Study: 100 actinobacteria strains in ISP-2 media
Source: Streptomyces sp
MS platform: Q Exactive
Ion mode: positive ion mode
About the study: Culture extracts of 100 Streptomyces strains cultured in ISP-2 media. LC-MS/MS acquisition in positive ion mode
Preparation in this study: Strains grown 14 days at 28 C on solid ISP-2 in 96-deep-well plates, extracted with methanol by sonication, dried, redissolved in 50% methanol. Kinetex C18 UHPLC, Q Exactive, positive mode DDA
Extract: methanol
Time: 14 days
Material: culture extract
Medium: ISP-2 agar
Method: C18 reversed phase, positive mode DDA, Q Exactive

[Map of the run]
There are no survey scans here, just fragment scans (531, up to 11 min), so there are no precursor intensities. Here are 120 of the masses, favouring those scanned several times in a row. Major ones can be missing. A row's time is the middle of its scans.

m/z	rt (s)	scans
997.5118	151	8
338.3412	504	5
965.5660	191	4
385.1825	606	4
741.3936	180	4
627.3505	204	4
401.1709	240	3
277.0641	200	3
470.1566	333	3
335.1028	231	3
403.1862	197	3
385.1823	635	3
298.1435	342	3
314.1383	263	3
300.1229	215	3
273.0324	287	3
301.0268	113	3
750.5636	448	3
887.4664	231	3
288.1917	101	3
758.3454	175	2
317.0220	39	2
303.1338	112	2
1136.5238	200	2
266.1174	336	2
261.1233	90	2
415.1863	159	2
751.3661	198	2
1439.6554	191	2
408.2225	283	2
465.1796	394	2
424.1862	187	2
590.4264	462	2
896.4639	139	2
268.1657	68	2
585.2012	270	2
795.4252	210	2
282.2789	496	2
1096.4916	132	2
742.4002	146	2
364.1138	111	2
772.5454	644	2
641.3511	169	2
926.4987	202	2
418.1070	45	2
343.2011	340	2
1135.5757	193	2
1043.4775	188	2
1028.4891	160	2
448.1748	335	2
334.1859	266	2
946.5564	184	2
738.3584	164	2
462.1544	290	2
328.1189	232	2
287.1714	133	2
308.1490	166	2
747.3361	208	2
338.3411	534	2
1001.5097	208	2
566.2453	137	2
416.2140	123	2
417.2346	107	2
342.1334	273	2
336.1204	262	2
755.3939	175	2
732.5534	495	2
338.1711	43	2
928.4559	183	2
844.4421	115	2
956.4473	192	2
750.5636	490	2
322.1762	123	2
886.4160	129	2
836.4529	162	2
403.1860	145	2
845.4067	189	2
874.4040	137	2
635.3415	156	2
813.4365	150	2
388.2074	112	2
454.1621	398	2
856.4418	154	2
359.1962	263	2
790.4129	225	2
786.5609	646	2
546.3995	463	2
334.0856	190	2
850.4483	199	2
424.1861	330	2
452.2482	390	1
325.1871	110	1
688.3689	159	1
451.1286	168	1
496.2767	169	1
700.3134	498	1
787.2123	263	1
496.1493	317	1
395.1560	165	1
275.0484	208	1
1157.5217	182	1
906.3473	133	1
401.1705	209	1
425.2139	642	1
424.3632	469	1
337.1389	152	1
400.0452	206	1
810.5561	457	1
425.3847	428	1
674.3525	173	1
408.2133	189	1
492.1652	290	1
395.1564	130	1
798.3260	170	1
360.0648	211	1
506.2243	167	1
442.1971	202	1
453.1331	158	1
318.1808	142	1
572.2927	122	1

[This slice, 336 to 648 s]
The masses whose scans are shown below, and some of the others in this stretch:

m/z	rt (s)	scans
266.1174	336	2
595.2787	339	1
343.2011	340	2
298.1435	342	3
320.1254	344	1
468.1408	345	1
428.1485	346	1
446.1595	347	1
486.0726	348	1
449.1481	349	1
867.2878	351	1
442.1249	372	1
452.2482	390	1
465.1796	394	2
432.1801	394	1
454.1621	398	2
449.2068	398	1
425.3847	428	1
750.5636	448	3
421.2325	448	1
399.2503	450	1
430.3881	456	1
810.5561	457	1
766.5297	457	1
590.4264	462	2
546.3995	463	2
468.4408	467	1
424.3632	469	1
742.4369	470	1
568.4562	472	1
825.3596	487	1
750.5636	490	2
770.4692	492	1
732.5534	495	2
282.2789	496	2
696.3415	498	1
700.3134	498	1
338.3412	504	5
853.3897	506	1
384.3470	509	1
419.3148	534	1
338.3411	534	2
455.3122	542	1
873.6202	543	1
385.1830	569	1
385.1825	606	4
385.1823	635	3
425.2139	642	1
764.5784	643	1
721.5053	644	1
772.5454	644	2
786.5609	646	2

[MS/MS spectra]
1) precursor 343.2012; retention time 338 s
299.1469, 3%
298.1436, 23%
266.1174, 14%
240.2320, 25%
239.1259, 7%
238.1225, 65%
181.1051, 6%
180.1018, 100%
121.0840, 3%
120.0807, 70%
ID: Mass differences fit C2H7N to 298.1436. Formula candidates: C20H27N2O3+ 0.77. If right, neutral C20H26N2O3, [M+H]+. Assuming C20H27N2O3+: fragment formulas: 298.1436 C18H20NO3+, 266.1174 C17H16NO2+, 238.1225 C16H16NO+, 180.1018 C10H14NO2+, 120.0807 C8H10N+.

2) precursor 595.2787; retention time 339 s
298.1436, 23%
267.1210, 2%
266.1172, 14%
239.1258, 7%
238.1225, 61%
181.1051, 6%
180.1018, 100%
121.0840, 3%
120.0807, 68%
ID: Ion formula probably C36H39N2O6+. This ion alone may not settle the call.
Peaks: 120.0807 C8H10N+; 180.1018 C10H14NO2+; 238.1225 C16H16NO+; 266.1172 C17H16NO2+; 298.1436 C18H20NO3+

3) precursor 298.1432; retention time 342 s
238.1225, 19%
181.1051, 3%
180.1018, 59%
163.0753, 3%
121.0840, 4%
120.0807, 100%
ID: Composition C18H20NO3+; not identified further. Likely class: Carboxylic acids and derivatives.
Peaks: 120.0807 C8H10N+ loss of C10H10O3; 180.1018 C10H14NO2+ loss of C8H6O; 238.1225 C16H16NO+ loss of C2H4O2

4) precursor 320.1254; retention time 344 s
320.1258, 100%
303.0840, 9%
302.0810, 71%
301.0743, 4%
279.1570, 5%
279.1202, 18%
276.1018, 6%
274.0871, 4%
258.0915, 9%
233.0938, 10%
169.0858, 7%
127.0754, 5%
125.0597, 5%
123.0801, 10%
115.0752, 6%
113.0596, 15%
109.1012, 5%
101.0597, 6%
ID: Composition C18H19NNaO3+; not identified further. This ion alone may not settle the call.

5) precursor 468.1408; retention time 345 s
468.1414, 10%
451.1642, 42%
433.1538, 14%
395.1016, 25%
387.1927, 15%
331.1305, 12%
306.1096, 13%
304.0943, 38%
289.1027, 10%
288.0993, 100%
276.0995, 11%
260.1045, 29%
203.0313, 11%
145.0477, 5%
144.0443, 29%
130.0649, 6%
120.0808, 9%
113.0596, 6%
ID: Small ions: 130.0649 C9H8N+, 120.0808 C8H10N+.

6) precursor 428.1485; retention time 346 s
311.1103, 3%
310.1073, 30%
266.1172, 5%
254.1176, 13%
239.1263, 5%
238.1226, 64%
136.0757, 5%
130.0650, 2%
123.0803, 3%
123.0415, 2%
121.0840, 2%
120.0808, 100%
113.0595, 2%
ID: Small ions: 136.0757 C8H10NO+, 120.0808 C8H10N+. Often a marker: 120.0808 (phenylalanine immonium); isomers are possible. Formula candidates: C18H26N3O7S+ 0.28.

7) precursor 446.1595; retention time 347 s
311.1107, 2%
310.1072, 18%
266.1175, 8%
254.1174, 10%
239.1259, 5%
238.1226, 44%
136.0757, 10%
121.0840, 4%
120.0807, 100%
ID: Small ions: 120.0807 C8H10N+. Often a marker: 120.0807 (phenylalanine immonium); isomers are possible. Formula candidates: C18H28N3O8S+ 0.26.

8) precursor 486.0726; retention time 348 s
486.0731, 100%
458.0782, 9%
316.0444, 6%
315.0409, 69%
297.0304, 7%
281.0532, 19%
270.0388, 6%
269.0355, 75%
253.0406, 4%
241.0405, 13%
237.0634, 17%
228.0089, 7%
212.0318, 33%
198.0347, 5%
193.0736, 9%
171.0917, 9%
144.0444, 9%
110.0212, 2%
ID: Mass differences fit CO to 458.0782. Small ions: 171.0917 C11H11N2+.

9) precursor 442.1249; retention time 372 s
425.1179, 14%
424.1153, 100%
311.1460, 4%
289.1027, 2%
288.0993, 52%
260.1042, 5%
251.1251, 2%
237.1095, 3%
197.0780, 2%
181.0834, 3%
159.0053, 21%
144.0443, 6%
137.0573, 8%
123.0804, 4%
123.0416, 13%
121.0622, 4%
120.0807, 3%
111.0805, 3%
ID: Mass differences fit H2O to 424.1153. Formula candidates: C16H25N3NaO8S+ 0.28; C24H21NNaO6+ 0.10.

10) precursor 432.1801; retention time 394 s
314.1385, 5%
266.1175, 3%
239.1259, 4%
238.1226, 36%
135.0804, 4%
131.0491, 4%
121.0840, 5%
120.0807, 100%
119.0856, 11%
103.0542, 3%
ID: Small ions: 120.0807 C8H10N+, 119.0856 C9H11+. Often a marker: 120.0807 (phenylalanine immonium); isomers are possible. Formula candidates: C18H30N3O7S+ 0.32.

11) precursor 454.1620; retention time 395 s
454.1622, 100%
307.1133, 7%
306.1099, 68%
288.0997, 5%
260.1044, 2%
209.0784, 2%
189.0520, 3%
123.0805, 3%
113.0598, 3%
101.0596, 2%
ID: Ion formula probably C26H25NNaO5+. This ion alone may not settle the call.
Peaks: 113.0598 C6H9O2+; 123.0805 C8H11O+; 189.0520 C9H10NaO3+; 288.0997 C17H15NNaO2+ loss of C9H10O3; 306.1099 C17H17NNaO3+ loss of C9H8O2; 454.1622 C26H25NNaO5+ (precursor)

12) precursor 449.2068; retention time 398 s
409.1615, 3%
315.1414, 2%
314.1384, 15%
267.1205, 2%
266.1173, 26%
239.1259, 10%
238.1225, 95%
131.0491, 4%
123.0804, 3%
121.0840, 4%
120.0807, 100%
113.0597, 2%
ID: Likely formula C26H28N2O5 ([M+H]+, ion C26H29N2O5+).
Peaks: 120.0807 C8H10N+; 238.1225 C16H16NO+; 266.1173 C17H16NO2+ loss of C9H13NO3; 314.1384 C18H20NO4+ loss of C8H9NO

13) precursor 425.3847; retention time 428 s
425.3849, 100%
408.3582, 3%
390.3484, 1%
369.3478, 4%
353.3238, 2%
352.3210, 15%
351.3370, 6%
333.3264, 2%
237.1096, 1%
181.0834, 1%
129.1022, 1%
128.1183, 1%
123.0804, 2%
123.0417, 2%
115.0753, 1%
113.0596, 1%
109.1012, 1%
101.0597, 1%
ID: Likely formula C24H48N4O2 ([M+H]+, ion C24H49N4O2+).
Peaks: 101.0597 C5H9O2+; 109.1012 C8H13+; 113.0596 C6H9O2+; 115.0753 C6H11O2+; 123.0804 C8H11O+; 128.1183 C6H14N3+; 129.1022 C6H13N2O+; 333.3264 C22H41N2+ loss of C2H8N2O2; 351.3370 C22H43N2O+ loss of C2H6N2O; 352.3210 C22H42NO2+ loss of C2H7N3; 369.3478 C22H45N2O2+ loss of C2H4N2; 390.3484 C24H44N3O+ loss of H2O + NH3; 408.3582 C24H46N3O2+ loss of NH3; 425.3849 C24H49N4O2+ (precursor)

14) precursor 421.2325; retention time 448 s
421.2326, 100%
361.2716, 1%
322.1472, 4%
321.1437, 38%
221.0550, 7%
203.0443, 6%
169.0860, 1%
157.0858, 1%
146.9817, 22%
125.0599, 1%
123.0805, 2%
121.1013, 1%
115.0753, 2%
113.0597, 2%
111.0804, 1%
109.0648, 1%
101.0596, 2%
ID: Likely formula C18H39O7P ([M+Na]+, ion C18H39NaO7P+). Likely class: Organic phosphoric acids and derivatives.
Ranked candidates for C18H39O7P [M+Na]+: Tri(butoxyethyl)phosphate, CCCCOCCOP(=O)(OCCOCCCC)OCCOCCCC: 17%; other: 83%
Peaks: 101.0596 C5H9O2+; 113.0597 C6H9O2+; 115.0753 C6H11O2+; 123.0805 C8H11O+; 146.9817 C2H5NaO4P+; 203.0443 C6H13NaO4P+; 221.0550 C6H15NaO5P+; 321.1437 C12H27NaO6P+ loss of C6H12O; 421.2326 C18H39NaO7P+ (precursor)

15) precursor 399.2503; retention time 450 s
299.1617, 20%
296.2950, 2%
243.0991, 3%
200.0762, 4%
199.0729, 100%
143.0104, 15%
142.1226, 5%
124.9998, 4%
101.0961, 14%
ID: Comes out with scan 14, and together they fit one molecule, C18H39O7P, as [M+Na]+ there and [M+H]+ here. C18H39O7P, seen as [M+H]+. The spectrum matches Tri(butoxyethyl)phosphate, C(COP(=O)(OCCOCCCC)OCCOCCCC)OCCCC (MSI level 2). Class: Organic acids and derivatives > Organic phosphoric acids and derivatives.
Peaks: 124.9998 C2H6O4P+; 143.0104 C2H8O5P+; 199.0729 C6H16O5P+; 243.0991 C8H20O6P+ loss of C10H20O; 299.1617 C12H28O6P+ (piece *OP(=O)(OCCOCCCC)OCCOCCCC)

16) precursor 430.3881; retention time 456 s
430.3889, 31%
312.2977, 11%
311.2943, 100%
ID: Ion formula probably C25H52NO4+.
Ranked candidates: bis(2-hydroxyethyl)-methyl-(2-octadecanoyloxyethyl)azanium, CCCCCCCCCCCCCCCCCC(=O)OCC[N+](C)(CCO)CCO as [M]+: 23%; 2-(2-prop-2-enoxyethoxy)ethyl octadecanoate, C=CCOCCOCCOC(=O)CCCCCCCCCCCCCCCCC as [M+NH4]+: 7%; other: 70%
Peaks: 311.2943 C20H39O2+ loss of C5H13NO2; 430.3889 C25H52NO4+ (precursor)

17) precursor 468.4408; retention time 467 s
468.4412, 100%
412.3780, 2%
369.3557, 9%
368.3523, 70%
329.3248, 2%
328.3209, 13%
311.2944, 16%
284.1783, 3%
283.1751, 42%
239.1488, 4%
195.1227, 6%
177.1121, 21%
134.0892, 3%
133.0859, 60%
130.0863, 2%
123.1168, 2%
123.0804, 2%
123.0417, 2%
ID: Likely formula C29H57NO3 ([M+H]+, ion C29H58NO3+).
Ranked candidates for C29H57NO3 [M+H]+: CCCCCCCCCCCCCCCCCC(=O)OCCN1C(C)(C)CC(O)CC1(C)C: 47%; other: 53%
Peaks: 311.2944 C20H39O2+ loss of C9H19NO; 328.3209 C20H42NO2+ loss of C9H16O; 368.3523 C23H46NO2+ loss of C6H12O; 468.4412 C29H58NO3+ (precursor)

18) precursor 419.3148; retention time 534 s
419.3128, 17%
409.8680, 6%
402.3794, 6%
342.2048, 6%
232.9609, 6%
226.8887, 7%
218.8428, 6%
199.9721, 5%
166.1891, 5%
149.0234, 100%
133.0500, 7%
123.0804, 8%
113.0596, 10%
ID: Likely formula C26H42O4 ([M+H]+, ion C26H43O4+). Likely class: Benzene and substituted derivatives.
Ranked candidates for C26H42O4 [M+H]+: Diisononyl phthalate, CC(C)CCCCCCOC(=O)c1ccccc1C(=O)OCCCCCCC(C)C: 7%; Octyl decyl phthalate, CCCCCCCCCCOC(=O)c1ccccc1C(=O)OCCCCCCCC: 5%; 2-O-(5-methylhexyl) 1-O-undecyl benzene-1,2-dicarboxylate, CCCCCCCCCCCOC(=O)c1ccccc1C(=O)OCCCCC(C)C: 3%; 1-O-dodecyl 2-O-(4-methylpentyl) benzene-1,2-dicarboxylate, CCCCCCCCCCCCOC(=O)c1ccccc1C(=O)OCCCC(C)C: 3%; other: 82%
Peaks: 113.0596 C6H9O2+; 123.0804 C8H11O+; 133.0500 C5H9O4+; 149.0234 C8H5O3+; 419.3128 C26H43O4+ (precursor)

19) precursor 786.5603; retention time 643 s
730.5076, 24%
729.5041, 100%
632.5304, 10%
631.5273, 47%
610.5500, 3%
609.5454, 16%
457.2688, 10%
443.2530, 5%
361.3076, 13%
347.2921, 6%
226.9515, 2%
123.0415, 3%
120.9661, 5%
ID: A weak lead: PE 36:0;O, C41H82NO9P, [M+Na]+.
Peaks: 347.2921 C21H40NaO2+; 361.3076 C22H42NaO2+; 443.2530 C21H41NaO6P+; 457.2688 C22H43NaO6P+; 729.5041 C38H75NaO9P+ loss of C3H7N

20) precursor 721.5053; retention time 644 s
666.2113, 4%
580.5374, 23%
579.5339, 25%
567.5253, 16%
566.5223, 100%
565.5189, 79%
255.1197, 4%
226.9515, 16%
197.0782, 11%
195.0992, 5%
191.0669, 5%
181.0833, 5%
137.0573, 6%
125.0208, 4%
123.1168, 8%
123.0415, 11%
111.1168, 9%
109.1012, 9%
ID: Small ions: 123.1168 C9H15+, 111.1168 C8H15+, 109.1012 C8H13+.

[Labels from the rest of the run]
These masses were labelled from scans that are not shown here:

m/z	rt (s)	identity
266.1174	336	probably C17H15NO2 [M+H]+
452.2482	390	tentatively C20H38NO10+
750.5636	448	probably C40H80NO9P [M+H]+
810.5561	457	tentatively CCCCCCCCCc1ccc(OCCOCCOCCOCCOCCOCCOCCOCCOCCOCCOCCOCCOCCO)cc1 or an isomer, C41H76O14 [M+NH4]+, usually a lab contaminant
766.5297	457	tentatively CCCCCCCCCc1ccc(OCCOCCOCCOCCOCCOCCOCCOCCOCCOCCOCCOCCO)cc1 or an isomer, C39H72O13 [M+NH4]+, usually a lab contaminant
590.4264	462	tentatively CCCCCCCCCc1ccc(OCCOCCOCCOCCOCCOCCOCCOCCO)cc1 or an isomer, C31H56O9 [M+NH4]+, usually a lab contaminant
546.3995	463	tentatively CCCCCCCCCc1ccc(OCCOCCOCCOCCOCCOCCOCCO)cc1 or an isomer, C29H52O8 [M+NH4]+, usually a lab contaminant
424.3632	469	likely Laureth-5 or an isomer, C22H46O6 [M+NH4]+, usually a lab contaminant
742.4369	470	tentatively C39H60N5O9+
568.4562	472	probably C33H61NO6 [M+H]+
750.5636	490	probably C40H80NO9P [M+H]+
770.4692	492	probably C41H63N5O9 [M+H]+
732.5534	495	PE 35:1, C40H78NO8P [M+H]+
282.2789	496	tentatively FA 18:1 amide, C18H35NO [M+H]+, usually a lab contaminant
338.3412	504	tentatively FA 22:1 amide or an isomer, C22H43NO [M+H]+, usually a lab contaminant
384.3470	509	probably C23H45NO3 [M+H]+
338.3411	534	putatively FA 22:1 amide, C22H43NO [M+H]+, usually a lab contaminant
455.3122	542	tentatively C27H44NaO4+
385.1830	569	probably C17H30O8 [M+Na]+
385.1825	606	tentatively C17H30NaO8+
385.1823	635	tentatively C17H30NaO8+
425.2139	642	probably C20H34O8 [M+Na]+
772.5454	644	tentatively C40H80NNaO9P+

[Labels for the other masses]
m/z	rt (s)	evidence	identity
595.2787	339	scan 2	tentatively C36H39N2O6+
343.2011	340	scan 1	unknown
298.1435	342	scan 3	C18H20NO3+
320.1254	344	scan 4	probably C18H19NNaO3+
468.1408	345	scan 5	unknown
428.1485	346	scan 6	unknown
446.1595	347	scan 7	unknown
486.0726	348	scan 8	unknown
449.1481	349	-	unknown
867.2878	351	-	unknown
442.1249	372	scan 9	unknown
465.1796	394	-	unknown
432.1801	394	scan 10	unknown
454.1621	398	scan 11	tentatively C26H25NNaO5+
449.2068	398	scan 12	probably C26H28N2O5 [M+H]+
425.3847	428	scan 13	probably C24H48N4O2 [M+H]+
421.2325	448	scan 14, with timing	probably [M+Na]+ of the molecule that gives 399.2503 (putatively Tri(butoxyethyl)phosphate), usually a lab contaminant
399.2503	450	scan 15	putatively Tri(butoxyethyl)phosphate, C18H39O7P [M+H]+, usually a lab contaminant
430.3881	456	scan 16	tentatively C25H52NO4+
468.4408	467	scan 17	probably C29H57NO3 [M+H]+
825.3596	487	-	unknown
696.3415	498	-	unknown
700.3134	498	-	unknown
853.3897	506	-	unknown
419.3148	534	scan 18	probably C26H42O4 [M+H]+
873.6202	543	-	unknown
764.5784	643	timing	probably [M+H]+ of the molecule that gives 786.5609 (tentatively PE 36:0;O)
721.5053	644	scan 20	unknown
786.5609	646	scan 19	tentatively PE 36:0;O, C41H82NO9P [M+Na]+

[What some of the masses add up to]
- At 450 s, 2 masses probably come from one molecule, putatively Tri(butoxyethyl)phosphate (C18H39O7P), usually a lab contaminant: 399.2503 [M+H]+ and 421.2325 [M+Na]+.
- At 646 s, 2 masses probably come from one molecule, tentatively PE 36:0;O (C41H82NO9P): 786.5609 [M+Na]+ and 764.5784 [M+H]+.